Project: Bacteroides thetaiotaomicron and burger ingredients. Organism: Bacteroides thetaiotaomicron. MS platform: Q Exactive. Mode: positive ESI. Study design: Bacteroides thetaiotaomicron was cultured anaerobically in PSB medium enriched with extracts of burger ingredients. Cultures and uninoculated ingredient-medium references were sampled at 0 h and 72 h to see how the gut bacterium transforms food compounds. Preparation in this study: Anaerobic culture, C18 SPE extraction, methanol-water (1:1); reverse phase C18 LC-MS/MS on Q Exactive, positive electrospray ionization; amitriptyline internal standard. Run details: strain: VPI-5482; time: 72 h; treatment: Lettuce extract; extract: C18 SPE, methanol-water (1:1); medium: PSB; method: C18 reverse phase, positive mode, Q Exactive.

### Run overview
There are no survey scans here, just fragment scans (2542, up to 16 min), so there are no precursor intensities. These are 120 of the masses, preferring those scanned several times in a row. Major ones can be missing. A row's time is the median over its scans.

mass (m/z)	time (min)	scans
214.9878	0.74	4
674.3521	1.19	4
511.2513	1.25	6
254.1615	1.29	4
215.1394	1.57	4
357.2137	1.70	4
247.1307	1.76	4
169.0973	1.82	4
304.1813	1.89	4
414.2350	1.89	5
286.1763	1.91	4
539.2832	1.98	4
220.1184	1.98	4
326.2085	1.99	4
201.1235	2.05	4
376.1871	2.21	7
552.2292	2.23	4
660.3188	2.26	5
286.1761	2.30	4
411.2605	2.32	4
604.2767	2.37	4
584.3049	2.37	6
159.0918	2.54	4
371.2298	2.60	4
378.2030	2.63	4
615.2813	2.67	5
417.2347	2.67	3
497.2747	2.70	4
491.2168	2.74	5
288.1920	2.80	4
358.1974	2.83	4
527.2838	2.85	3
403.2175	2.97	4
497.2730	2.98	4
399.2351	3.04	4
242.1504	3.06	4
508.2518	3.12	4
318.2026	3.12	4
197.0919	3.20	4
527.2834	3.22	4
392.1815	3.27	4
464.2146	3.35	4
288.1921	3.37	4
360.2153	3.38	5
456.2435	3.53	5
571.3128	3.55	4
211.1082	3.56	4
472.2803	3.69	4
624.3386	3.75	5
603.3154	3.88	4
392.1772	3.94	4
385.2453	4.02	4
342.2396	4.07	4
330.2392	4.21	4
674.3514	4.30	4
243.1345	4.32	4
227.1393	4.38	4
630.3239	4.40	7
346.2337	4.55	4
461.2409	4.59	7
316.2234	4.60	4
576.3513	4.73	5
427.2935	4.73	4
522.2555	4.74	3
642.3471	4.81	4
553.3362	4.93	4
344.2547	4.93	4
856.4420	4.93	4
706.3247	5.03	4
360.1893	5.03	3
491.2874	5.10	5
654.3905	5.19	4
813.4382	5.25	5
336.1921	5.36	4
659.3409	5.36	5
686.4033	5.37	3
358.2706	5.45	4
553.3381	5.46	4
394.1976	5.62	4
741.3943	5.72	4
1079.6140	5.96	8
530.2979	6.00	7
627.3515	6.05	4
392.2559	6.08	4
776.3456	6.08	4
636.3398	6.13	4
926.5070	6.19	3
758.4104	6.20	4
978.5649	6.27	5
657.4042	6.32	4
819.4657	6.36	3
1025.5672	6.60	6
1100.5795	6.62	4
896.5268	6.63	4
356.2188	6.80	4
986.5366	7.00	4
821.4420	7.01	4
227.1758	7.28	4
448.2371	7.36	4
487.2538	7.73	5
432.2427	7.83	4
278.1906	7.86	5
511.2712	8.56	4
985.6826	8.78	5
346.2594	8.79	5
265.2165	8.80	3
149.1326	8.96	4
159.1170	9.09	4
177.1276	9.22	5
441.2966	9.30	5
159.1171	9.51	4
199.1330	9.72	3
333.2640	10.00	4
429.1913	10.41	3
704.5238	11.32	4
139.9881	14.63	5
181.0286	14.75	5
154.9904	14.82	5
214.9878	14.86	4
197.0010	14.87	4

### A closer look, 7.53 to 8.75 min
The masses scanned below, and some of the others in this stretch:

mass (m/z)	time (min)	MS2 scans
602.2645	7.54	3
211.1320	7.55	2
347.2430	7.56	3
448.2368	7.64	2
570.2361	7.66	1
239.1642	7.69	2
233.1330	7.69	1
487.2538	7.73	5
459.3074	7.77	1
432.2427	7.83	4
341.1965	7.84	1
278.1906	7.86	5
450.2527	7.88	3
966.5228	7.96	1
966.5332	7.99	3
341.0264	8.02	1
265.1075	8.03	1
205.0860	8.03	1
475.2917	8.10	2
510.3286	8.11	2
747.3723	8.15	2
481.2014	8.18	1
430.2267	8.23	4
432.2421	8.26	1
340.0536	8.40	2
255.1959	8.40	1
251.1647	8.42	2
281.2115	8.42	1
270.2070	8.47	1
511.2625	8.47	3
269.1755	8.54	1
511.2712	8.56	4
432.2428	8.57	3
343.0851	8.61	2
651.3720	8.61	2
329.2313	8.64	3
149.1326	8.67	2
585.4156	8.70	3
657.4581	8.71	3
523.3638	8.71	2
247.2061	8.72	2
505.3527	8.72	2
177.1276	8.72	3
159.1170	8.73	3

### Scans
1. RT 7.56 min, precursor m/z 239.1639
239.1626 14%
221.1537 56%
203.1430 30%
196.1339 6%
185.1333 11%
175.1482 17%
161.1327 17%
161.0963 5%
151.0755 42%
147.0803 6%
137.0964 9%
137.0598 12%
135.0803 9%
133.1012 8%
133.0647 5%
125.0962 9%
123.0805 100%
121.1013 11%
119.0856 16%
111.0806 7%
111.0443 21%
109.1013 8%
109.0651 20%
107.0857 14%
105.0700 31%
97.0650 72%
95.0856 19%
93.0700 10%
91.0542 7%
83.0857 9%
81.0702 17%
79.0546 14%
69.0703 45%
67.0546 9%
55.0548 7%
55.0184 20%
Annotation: Level 3: related to the [M+H-H2O]+ ion of 5-hydroxyculmorin, CC1(C)C(O)CCC2(C)C3C(O)CC2(C)C(O)C31, with +O -CH2 (+1.9793 Da). That gives C14H23O3+. The link is tentative.
Fragment ions: m/z 67.0546 C5H7+ | m/z 69.0703 C5H9+ | m/z 79.0546 C6H7+ | m/z 81.0702 C6H9+ | m/z 83.0857 C6H11+ | m/z 91.0542 C7H7+ | m/z 93.0700 C7H9+ | m/z 95.0856 C7H11+ | m/z 97.0650 C6H9O+ | m/z 105.0700 C8H9+ | m/z 107.0857 C8H11+ | m/z 109.0651 C7H9O+ | m/z 109.1013 C8H13+ | m/z 111.0443 C6H7O2+ | m/z 111.0806 C7H11O+ | m/z 119.0856 C9H11+ | m/z 121.1013 C9H13+ | m/z 123.0805 C8H11O+ | m/z 125.0962 C8H13O+ | m/z 133.1012 C10H13+ | m/z 135.0803 C9H11O+ | m/z 137.0598 C8H9O2+ | m/z 137.0964 C9H13O+ | m/z 151.0755 C9H11O2+ | m/z 161.0963 C11H13O+ | m/z 161.1327 C12H17+ | m/z 175.1482 C13H19+ | m/z 203.1430 C14H19O+ | m/z 221.1537 C14H21O2+ | m/z 239.1626 C14H23O3+ precursor

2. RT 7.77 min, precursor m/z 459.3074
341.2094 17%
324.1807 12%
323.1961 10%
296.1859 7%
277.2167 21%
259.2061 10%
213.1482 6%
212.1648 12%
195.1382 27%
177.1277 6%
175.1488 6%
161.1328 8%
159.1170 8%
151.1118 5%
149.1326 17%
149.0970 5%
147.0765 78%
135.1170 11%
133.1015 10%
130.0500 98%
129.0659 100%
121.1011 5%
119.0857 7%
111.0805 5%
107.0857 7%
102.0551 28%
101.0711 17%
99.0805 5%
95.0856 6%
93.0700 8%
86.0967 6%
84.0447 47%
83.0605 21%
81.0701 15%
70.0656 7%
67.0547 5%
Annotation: Ion C23H43N2O7+, likely [M+H]+ of C23H42N2O7; structure open. Class: Carboxylic acids and derivatives.
Fragment ions: m/z 67.0547 C5H7+ | m/z 70.0656 C4H8N+ | m/z 81.0701 C6H9+ | m/z 83.0605 C4H7N2+ | m/z 84.0447 C4H6NO+ | m/z 86.0967 C5H12N+ | m/z 93.0700 C7H9+ | m/z 95.0856 C7H11+ | m/z 99.0805 C6H11O+ | m/z 101.0711 C4H9N2O+ | m/z 102.0551 C4H8NO2+ | m/z 107.0857 C8H11+ | m/z 111.0805 C7H11O+ | m/z 119.0857 C9H11+ | m/z 121.1011 C9H13+ | m/z 129.0659 C5H9N2O2+ | m/z 130.0500 C5H8NO3+ | m/z 133.1015 C10H13+ | m/z 135.1170 C10H15+ | m/z 147.0765 C5H11N2O3+ | m/z 149.0970 C10H13O+ | m/z 149.1326 C11H17+ | m/z 151.1118 C10H15O+ | m/z 159.1170 C12H15+ | m/z 161.1328 C12H17+ | m/z 175.1488 C13H19+ | m/z 177.1277 C12H17O+ | m/z 195.1382 C12H19O2+ | m/z 212.1648 C12H22NO2+ | m/z 213.1482 C12H21O3+ | m/z 277.2167 C18H29O2+ | m/z 296.1859 C16H26NO4+

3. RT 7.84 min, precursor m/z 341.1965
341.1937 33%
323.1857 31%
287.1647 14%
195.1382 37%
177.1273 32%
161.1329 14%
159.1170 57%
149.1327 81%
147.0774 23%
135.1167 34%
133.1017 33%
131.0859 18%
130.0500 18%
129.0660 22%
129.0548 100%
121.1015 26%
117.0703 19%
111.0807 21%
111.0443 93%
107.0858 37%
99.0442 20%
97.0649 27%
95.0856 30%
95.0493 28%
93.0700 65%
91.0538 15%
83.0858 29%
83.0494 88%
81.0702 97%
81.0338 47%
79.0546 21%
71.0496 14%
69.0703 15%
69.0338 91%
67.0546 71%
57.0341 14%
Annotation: Precursor ion composition C18H29O6+; no structure assigned.
Fragment ions: m/z 57.0341 C3H5O+ | m/z 67.0546 C5H7+ | m/z 69.0338 C4H5O+ | m/z 69.0703 C5H9+ | m/z 71.0496 C4H7O+ | m/z 79.0546 C6H7+ | m/z 81.0338 C5H5O+ | m/z 81.0702 C6H9+ | m/z 83.0494 C5H7O+ | m/z 83.0858 C6H11+ | m/z 91.0538 C7H7+ | m/z 93.0700 C7H9+ | m/z 95.0493 C6H7O+ | m/z 95.0856 C7H11+ | m/z 97.0649 C6H9O+ | m/z 99.0442 C5H7O2+ | m/z 107.0858 C8H11+ | m/z 111.0443 C6H7O2+ | m/z 111.0807 C7H11O+ | m/z 117.0703 C9H9+ | m/z 121.1015 C9H13+ | m/z 129.0548 C6H9O3+ | m/z 131.0859 C10H11+ | m/z 133.1017 C10H13+ | m/z 135.1167 C10H15+ | m/z 149.1327 C11H17+ | m/z 159.1170 C12H15+ | m/z 161.1329 C12H17+ | m/z 177.1273 C12H17O+ | m/z 195.1382 C12H19O2+ | m/z 287.1647 C18H23O3+ | m/z 323.1857 C18H27O5+ | m/z 341.1937 C18H29O6+ precursor

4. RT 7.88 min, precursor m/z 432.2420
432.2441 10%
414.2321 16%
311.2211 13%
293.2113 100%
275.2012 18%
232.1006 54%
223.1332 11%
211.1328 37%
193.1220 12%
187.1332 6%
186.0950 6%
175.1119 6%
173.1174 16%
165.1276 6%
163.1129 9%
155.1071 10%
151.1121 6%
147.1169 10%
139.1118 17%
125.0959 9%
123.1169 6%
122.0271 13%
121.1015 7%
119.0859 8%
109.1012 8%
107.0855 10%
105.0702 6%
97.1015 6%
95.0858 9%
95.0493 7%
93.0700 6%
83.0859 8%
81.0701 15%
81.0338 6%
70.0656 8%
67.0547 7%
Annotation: Best ion formula, uncertain: C21H38NO6S+.
Fragment ions: m/z 67.0547 C5H7+ | m/z 70.0656 C4H8N+ | m/z 81.0338 C5H5O+ | m/z 81.0701 C6H9+ | m/z 83.0859 C6H11+ | m/z 93.0700 C7H9+ | m/z 95.0493 C6H7O+ | m/z 95.0858 C7H11+ | m/z 97.1015 C7H13+ | m/z 105.0702 C8H9+ | m/z 107.0855 C8H11+ | m/z 109.1012 C8H13+ | m/z 119.0859 C9H11+ | m/z 121.1015 C9H13+ | m/z 122.0271 C3H8NO2S+ | m/z 123.1169 C9H15+ | m/z 125.0959 C8H13O+ | m/z 139.1118 C9H15O+ | m/z 147.1169 C11H15+ | m/z 151.1121 C10H15O+ | m/z 155.1071 C9H15O2+ | m/z 163.1129 C11H15O+ | m/z 165.1276 C11H17O+ | m/z 173.1174 C9H17O3+ | m/z 175.1119 C12H15O+ | m/z 186.0950 C9H16NOS+ | m/z 187.1332 C10H19O3+ | m/z 193.1220 C12H17O2+ | m/z 211.1328 C12H19O3+ | m/z 223.1332 C13H19O3+ | m/z 232.1006 C10H18NO3S+ | m/z 275.2012 C18H27O2+ | m/z 293.2113 C18H29O3+ | m/z 311.2211 C18H31O4+ | m/z 414.2321 C21H36NO5S+ | m/z 432.2441 C21H38NO6S+ precursor

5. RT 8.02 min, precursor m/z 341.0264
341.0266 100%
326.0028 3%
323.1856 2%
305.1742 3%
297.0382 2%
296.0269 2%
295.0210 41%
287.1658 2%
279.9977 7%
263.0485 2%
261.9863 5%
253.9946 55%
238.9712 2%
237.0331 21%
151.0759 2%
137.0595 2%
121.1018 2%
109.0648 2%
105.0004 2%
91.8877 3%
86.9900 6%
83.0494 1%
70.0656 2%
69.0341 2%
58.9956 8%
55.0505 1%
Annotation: Ion C13H13N2O5S2+, likely [M+H]+ of C13H12N2O5S2; structure open. Class: Carboxylic acids and derivatives.
Fragment ions: m/z 58.9956 C2H3S+ | m/z 86.9900 C3H3OS+ | m/z 105.0004 C3H5O2S+ | m/z 237.0331 C10H9N2O3S+ | m/z 253.9946 C10H8NO3S2+ | m/z 279.9977 C11H8N2O3S2+• | m/z 295.0210 C12H11N2O3S2+ | m/z 341.0266 C13H13N2O5S2+ precursor

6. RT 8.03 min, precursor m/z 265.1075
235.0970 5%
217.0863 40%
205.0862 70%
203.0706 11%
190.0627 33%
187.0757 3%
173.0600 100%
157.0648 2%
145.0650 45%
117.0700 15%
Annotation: Composition C14H17O5+; not identified further.
Fragment ions: m/z 117.0700 C9H9+ | m/z 145.0650 C10H9O+ | m/z 173.0600 C11H9O2+ | m/z 190.0627 C11H10O3+• | m/z 203.0706 C12H11O3+ | m/z 205.0862 C12H13O3+ | m/z 217.0863 C13H13O3+ | m/z 235.0970 C13H15O4+

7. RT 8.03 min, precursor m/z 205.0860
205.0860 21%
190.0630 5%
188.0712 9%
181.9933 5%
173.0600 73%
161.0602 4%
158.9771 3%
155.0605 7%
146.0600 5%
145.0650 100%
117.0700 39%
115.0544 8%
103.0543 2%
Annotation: Composition C12H13O3+; not identified further.
Fragment ions: m/z 115.0544 C9H7+ | m/z 117.0700 C9H9+ | m/z 145.0650 C10H9O+ | m/z 173.0600 C11H9O2+ | m/z 205.0860 C12H13O3+ precursor

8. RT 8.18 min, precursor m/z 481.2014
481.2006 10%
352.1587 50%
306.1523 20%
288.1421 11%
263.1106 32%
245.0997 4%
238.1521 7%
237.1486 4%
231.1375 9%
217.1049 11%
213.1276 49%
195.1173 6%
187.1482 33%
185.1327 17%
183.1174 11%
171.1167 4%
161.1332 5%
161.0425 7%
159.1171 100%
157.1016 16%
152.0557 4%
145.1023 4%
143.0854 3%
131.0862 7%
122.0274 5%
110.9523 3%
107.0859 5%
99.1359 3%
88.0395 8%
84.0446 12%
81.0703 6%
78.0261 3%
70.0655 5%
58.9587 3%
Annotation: Ion C23H33N2O7S+, likely [M+H]+ of C23H32N2O7S; structure open.
Fragment ions: m/z 70.0655 C4H8N+ | m/z 81.0703 C6H9+ | m/z 84.0446 C4H6NO+ | m/z 88.0395 C3H6NO2+ | m/z 107.0859 C8H11+ | m/z 122.0274 C3H8NO2S+ | m/z 131.0862 C10H11+ | m/z 145.1023 C11H13+ | m/z 157.1016 C12H13+ | m/z 159.1171 C12H15+ | m/z 161.0425 C10H9S+ | m/z 161.1332 C12H17+ | m/z 183.1174 C14H15+ | m/z 185.1327 C14H17+ | m/z 187.1482 C14H19+ | m/z 213.1276 C15H17O+ | m/z 217.1049 C14H17S+ | m/z 231.1375 C15H19O2+ | m/z 237.1486 C14H21O3+ | m/z 263.1106 C15H19O2S+ | m/z 288.1421 C17H22NOS+ | m/z 306.1523 C17H24NO2S+ | m/z 352.1587 C18H26NO4S+ | m/z 481.2006 C23H33N2O7S+ precursor
Candidates for C23H32N2O7S [M+H]+, with the chance of each: C=C1CCC2C(CSCC(NC(=O)CCC(N)C(=O)O)C(=O)O)C(=O)OC2C2C(=C)CCC12 (in silico), p=0.17 | other, p=0.83

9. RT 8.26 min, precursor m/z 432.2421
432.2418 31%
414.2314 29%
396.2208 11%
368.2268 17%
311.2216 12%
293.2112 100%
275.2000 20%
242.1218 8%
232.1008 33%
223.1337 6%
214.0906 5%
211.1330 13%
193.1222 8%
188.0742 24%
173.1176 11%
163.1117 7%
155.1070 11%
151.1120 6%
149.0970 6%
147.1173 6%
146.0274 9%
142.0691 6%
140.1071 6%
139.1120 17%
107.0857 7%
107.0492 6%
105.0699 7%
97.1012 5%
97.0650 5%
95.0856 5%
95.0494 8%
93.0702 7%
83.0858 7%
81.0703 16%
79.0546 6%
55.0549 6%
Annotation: Best ion formula, uncertain: C21H38NO6S+.
Fragment ions: m/z 55.0549 C4H7+ | m/z 79.0546 C6H7+ | m/z 81.0703 C6H9+ | m/z 83.0858 C6H11+ | m/z 93.0702 C7H9+ | m/z 95.0494 C6H7O+ | m/z 95.0856 C7H11+ | m/z 97.0650 C6H9O+ | m/z 97.1012 C7H13+ | m/z 105.0699 C8H9+ | m/z 107.0492 C7H7O+ | m/z 107.0857 C8H11+ | m/z 139.1120 C9H15O+ | m/z 140.1071 C8H14NO+ | m/z 142.0691 C7H12NS+ | m/z 146.0274 C5H8NO2S+ | m/z 147.1173 C11H15+ | m/z 149.0970 C10H13O+ | m/z 151.1120 C10H15O+ | m/z 155.1070 C9H15O2+ | m/z 163.1117 C11H15O+ | m/z 173.1176 C9H17O3+ | m/z 188.0742 C8H14NO2S+ | m/z 193.1222 C12H17O2+ | m/z 211.1330 C12H19O3+ | m/z 214.0906 C10H16NO2S+ | m/z 223.1337 C13H19O3+ | m/z 232.1008 C10H18NO3S+ | m/z 242.1218 C12H20NO2S+ | m/z 275.2000 C18H27O2+ | m/z 293.2112 C18H29O3+ | m/z 311.2216 C18H31O4+ | m/z 368.2268 C20H34NO3S+ | m/z 396.2208 C21H34NO4S+ | m/z 414.2314 C21H36NO5S+ | m/z 432.2418 C21H38NO6S+ precursor

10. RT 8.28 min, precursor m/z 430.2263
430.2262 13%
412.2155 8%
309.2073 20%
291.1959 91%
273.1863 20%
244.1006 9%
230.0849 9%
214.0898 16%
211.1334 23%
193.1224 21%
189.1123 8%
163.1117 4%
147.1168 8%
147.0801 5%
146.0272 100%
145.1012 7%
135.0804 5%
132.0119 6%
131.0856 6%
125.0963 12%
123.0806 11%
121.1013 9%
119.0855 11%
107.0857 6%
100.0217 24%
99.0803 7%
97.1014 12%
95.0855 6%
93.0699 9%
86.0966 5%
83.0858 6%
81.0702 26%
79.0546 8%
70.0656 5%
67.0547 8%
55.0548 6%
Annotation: Ion C21H36NO6S+, likely [M+H]+ of C21H35NO6S; structure open.
Fragment ions: m/z 55.0548 C4H7+ | m/z 67.0547 C5H7+ | m/z 70.0656 C4H8N+ | m/z 79.0546 C6H7+ | m/z 81.0702 C6H9+ | m/z 83.0858 C6H11+ | m/z 86.0966 C5H12N+ | m/z 93.0699 C7H9+ | m/z 95.0855 C7H11+ | m/z 97.1014 C7H13+ | m/z 99.0803 C6H11O+ | m/z 100.0217 C4H6NS+ | m/z 107.0857 C8H11+ | m/z 119.0855 C9H11+ | m/z 121.1013 C9H13+ | m/z 123.0806 C8H11O+ | m/z 125.0963 C8H13O+ | m/z 131.0856 C10H11+ | m/z 132.0119 C4H6NO2S+ | m/z 135.0804 C9H11O+ | m/z 145.1012 C11H13+ | m/z 146.0272 C5H8NO2S+ | m/z 147.0801 C10H11O+ | m/z 147.1168 C11H15+ | m/z 163.1117 C11H15O+ | m/z 189.1123 C9H17O4+ | m/z 193.1224 C12H17O2+ | m/z 211.1334 C12H19O3+ | m/z 214.0898 C10H16NO2S+ | m/z 230.0849 C10H16NO3S+ | m/z 244.1006 C11H18NO3S+ | m/z 291.1959 C18H27O3+ | m/z 309.2073 C18H29O4+ | m/z 412.2155 C21H34NO5S+ | m/z 430.2262 C21H36NO6S+ precursor

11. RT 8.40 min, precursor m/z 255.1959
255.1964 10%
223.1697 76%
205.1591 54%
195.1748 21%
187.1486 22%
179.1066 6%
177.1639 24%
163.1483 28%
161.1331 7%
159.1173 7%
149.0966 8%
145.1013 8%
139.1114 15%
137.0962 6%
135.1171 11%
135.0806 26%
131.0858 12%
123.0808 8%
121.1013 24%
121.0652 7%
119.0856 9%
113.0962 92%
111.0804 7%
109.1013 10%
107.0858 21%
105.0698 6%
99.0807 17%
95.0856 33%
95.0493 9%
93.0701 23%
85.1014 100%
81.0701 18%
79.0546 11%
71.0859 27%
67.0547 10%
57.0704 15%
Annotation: Composition C15H27O3+; not identified further.
Fragment ions: m/z 57.0704 C4H9+ | m/z 67.0547 C5H7+ | m/z 71.0859 C5H11+ | m/z 79.0546 C6H7+ | m/z 81.0701 C6H9+ | m/z 85.1014 C6H13+ | m/z 93.0701 C7H9+ | m/z 95.0493 C6H7O+ | m/z 95.0856 C7H11+ | m/z 99.0807 C6H11O+ | m/z 105.0698 C8H9+ | m/z 107.0858 C8H11+ | m/z 109.1013 C8H13+ | m/z 111.0804 C7H11O+ | m/z 113.0962 C7H13O+ | m/z 119.0856 C9H11+ | m/z 121.0652 C8H9O+ | m/z 121.1013 C9H13+ | m/z 123.0808 C8H11O+ | m/z 131.0858 C10H11+ | m/z 135.0806 C9H11O+ | m/z 135.1171 C10H15+ | m/z 137.0962 C9H13O+ | m/z 139.1114 C9H15O+ | m/z 159.1173 C12H15+ | m/z 161.1331 C12H17+ | m/z 163.1483 C12H19+ | m/z 177.1639 C13H21+ | m/z 187.1486 C14H19+ | m/z 195.1748 C13H23O+ | m/z 205.1591 C14H21O+ | m/z 223.1697 C14H23O2+ | m/z 255.1964 C15H27O3+ precursor

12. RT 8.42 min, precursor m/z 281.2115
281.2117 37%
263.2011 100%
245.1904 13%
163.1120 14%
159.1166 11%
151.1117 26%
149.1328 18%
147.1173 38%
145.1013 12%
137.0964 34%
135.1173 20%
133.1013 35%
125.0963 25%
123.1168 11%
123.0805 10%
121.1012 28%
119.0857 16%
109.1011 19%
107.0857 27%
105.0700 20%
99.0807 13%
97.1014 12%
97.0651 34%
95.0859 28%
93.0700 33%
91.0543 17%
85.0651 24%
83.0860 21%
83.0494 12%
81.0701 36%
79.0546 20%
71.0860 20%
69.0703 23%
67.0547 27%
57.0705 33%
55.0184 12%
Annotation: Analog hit: FA 18:2;O3 | [M+H-2H2O]+ | delta -12.0000 | -C. Ion formula C17H29O3+. The formula is firmer than the structure.
Fragment ions: m/z 55.0184 C3H3O+ | m/z 57.0705 C4H9+ | m/z 67.0547 C5H7+ | m/z 69.0703 C5H9+ | m/z 71.0860 C5H11+ | m/z 79.0546 C6H7+ | m/z 81.0701 C6H9+ | m/z 83.0494 C5H7O+ | m/z 83.0860 C6H11+ | m/z 85.0651 C5H9O+ | m/z 91.0543 C7H7+ | m/z 93.0700 C7H9+ | m/z 95.0859 C7H11+ | m/z 97.0651 C6H9O+ | m/z 97.1014 C7H13+ | m/z 105.0700 C8H9+ | m/z 107.0857 C8H11+ | m/z 109.1011 C8H13+ | m/z 119.0857 C9H11+ | m/z 121.1012 C9H13+ | m/z 123.0805 C8H11O+ | m/z 123.1168 C9H15+ | m/z 125.0963 C8H13O+ | m/z 133.1013 C10H13+ | m/z 135.1173 C10H15+ | m/z 137.0964 C9H13O+ | m/z 145.1013 C11H13+ | m/z 147.1173 C11H15+ | m/z 149.1328 C11H17+ | m/z 151.1117 C10H15O+ | m/z 163.1120 C11H15O+ | m/z 245.1904 C17H25O+ | m/z 263.2011 C17H27O2+ | m/z 281.2117 C17H29O3+ precursor

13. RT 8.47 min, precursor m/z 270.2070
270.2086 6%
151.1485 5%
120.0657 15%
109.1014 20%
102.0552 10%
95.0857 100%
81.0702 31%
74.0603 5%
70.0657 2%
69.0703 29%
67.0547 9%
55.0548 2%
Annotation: Ion C15H28NO3+, likely [M+H]+ of C15H27NO3; structure open.
Fragment ions: m/z 67.0547 C5H7+ | m/z 69.0703 C5H9+ | m/z 74.0603 C3H8NO+ | m/z 81.0702 C6H9+ | m/z 95.0857 C7H11+ | m/z 102.0552 C4H8NO2+ | m/z 109.1014 C8H13+ | m/z 120.0657 C4H10NO3+ | m/z 151.1485 C11H19+ | m/z 270.2086 C15H28NO3+ precursor

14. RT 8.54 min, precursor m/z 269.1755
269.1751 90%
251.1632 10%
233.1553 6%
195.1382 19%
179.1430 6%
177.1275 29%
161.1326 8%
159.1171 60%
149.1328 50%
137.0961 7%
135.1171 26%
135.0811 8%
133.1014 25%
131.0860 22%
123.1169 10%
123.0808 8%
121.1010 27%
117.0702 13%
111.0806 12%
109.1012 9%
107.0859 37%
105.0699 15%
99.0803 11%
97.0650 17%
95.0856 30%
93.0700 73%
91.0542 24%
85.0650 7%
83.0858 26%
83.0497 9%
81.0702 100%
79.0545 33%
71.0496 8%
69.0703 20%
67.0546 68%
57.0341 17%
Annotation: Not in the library, but it fragments like MG 18:3 offset by -84.0939 = -C6H12. Formula C15H24O4, [M+H]+. Suggests C6H12 fewer (shorter chain). The scaffold is a hypothesis.
Fragment ions: m/z 57.0341 C3H5O+ | m/z 67.0546 C5H7+ | m/z 69.0703 C5H9+ | m/z 71.0496 C4H7O+ | m/z 79.0545 C6H7+ | m/z 81.0702 C6H9+ | m/z 83.0858 C6H11+ | m/z 85.0650 C5H9O+ | m/z 91.0542 C7H7+ | m/z 93.0700 C7H9+ | m/z 95.0856 C7H11+ | m/z 99.0803 C6H11O+ | m/z 105.0699 C8H9+ | m/z 107.0859 C8H11+ | m/z 109.1012 C8H13+ | m/z 111.0806 C7H11O+ | m/z 117.0702 C9H9+ | m/z 121.1010 C9H13+ | m/z 123.1169 C9H15+ | m/z 131.0860 C10H11+ | m/z 133.1014 C10H13+ | m/z 135.1171 C10H15+ | m/z 149.1328 C11H17+ | m/z 159.1171 C12H15+ | m/z 161.1326 C12H17+ | m/z 177.1275 C12H17O+ | m/z 269.1751 C15H25O4+ precursor

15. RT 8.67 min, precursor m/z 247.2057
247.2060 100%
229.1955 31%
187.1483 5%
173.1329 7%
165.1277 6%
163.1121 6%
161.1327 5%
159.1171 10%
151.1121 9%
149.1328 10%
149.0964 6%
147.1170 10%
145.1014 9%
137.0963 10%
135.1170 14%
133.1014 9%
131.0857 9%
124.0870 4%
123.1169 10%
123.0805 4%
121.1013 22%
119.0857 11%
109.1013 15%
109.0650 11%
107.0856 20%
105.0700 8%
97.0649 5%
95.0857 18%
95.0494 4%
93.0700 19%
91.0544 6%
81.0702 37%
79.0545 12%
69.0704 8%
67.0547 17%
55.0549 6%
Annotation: Composition C17H27O+; not identified further.
Fragment ions: m/z 55.0549 C4H7+ | m/z 67.0547 C5H7+ | m/z 69.0704 C5H9+ | m/z 79.0545 C6H7+ | m/z 81.0702 C6H9+ | m/z 91.0544 C7H7+ | m/z 93.0700 C7H9+ | m/z 95.0494 C6H7O+ | m/z 95.0857 C7H11+ | m/z 97.0649 C6H9O+ | m/z 105.0700 C8H9+ | m/z 107.0856 C8H11+ | m/z 109.0650 C7H9O+ | m/z 109.1013 C8H13+ | m/z 119.0857 C9H11+ | m/z 121.1013 C9H13+ | m/z 123.0805 C8H11O+ | m/z 123.1169 C9H15+ | m/z 131.0857 C10H11+ | m/z 133.1014 C10H13+ | m/z 135.1170 C10H15+ | m/z 137.0963 C9H13O+ | m/z 145.1014 C11H13+ | m/z 147.1170 C11H15+ | m/z 149.0964 C10H13O+ | m/z 149.1328 C11H17+ | m/z 151.1121 C10H15O+ | m/z 159.1171 C12H15+ | m/z 161.1327 C12H17+ | m/z 163.1121 C11H15O+ | m/z 165.1277 C11H17O+ | m/z 173.1329 C13H17+ | m/z 187.1483 C14H19+ | m/z 229.1955 C17H25+ | m/z 247.2060 C17H27O+ precursor

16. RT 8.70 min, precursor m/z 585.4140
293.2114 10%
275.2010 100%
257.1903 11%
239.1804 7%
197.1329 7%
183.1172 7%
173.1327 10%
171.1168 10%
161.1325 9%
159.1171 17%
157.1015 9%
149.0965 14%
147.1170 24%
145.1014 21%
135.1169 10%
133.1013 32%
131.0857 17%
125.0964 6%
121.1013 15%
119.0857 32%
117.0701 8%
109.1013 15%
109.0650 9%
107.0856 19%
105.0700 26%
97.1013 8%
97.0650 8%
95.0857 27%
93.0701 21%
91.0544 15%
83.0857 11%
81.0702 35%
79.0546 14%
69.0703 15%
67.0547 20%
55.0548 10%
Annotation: Composition C36H57O6+; not identified further.
Fragment ions: m/z 55.0548 C4H7+ | m/z 67.0547 C5H7+ | m/z 69.0703 C5H9+ | m/z 79.0546 C6H7+ | m/z 81.0702 C6H9+ | m/z 83.0857 C6H11+ | m/z 91.0544 C7H7+ | m/z 93.0701 C7H9+ | m/z 95.0857 C7H11+ | m/z 97.0650 C6H9O+ | m/z 97.1013 C7H13+ | m/z 105.0700 C8H9+ | m/z 107.0856 C8H11+ | m/z 109.0650 C7H9O+ | m/z 109.1013 C8H13+ | m/z 117.0701 C9H9+ | m/z 119.0857 C9H11+ | m/z 121.1013 C9H13+ | m/z 125.0964 C8H13O+ | m/z 131.0857 C10H11+ | m/z 133.1013 C10H13+ | m/z 135.1169 C10H15+ | m/z 145.1014 C11H13+ | m/z 147.1170 C11H15+ | m/z 149.0965 C10H13O+ | m/z 157.1015 C12H13+ | m/z 159.1171 C12H15+ | m/z 161.1325 C12H17+ | m/z 171.1168 C13H15+ | m/z 173.1327 C13H17+ | m/z 183.1172 C14H15+ | m/z 197.1329 C15H17+ | m/z 239.1804 C18H23+ | m/z 257.1903 C18H25O+ | m/z 275.2010 C18H27O2+ | m/z 293.2114 C18H29O3+

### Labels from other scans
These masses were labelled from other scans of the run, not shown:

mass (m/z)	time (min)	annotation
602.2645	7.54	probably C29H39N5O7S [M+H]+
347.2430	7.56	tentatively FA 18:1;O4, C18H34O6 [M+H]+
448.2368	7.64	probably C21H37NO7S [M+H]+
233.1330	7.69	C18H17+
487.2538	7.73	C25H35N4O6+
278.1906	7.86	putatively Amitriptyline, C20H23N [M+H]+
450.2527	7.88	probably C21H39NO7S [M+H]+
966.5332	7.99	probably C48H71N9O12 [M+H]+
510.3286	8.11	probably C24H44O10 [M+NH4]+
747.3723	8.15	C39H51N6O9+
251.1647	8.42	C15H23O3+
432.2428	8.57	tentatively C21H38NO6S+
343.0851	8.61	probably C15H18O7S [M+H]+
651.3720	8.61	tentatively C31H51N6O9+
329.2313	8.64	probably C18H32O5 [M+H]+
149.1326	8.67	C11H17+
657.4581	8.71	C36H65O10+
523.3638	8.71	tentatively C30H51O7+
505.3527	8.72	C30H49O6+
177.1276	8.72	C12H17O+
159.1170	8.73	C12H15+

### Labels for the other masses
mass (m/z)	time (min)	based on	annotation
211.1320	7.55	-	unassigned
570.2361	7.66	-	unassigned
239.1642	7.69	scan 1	C14H23O3+
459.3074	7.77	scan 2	probably C23H42N2O7 [M+H]+
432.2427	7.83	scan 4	tentatively C21H38NO6S+
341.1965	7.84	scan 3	C18H29O6+
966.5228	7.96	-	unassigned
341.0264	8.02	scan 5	probably C13H12N2O5S2 [M+H]+
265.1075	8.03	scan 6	C14H17O5+
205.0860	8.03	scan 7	C12H13O3+
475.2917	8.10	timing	probably [M+H-H2O]+ of the molecule that gives 510.3286 (C24H44O10)
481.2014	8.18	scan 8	probably C23H32N2O7S [M+H]+
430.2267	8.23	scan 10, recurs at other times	probably C21H35NO6S [M+H]+ (perhaps background, or a peak's tail)
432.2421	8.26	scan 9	tentatively C21H38NO6S+
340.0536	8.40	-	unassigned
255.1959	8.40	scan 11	C15H27O3+
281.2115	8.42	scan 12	C17H29O3+
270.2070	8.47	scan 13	probably C15H27NO3 [M+H]+
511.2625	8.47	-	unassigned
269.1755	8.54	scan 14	probably C15H24O4 [M+H]+
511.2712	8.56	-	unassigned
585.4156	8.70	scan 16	C36H57O6+
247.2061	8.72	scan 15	C17H27O+

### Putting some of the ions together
- At 8.11 min, 2 masses probably come from one molecule, C24H44O10: 510.3286 [M+NH4]+ and 475.2917 [M+H-H2O]+.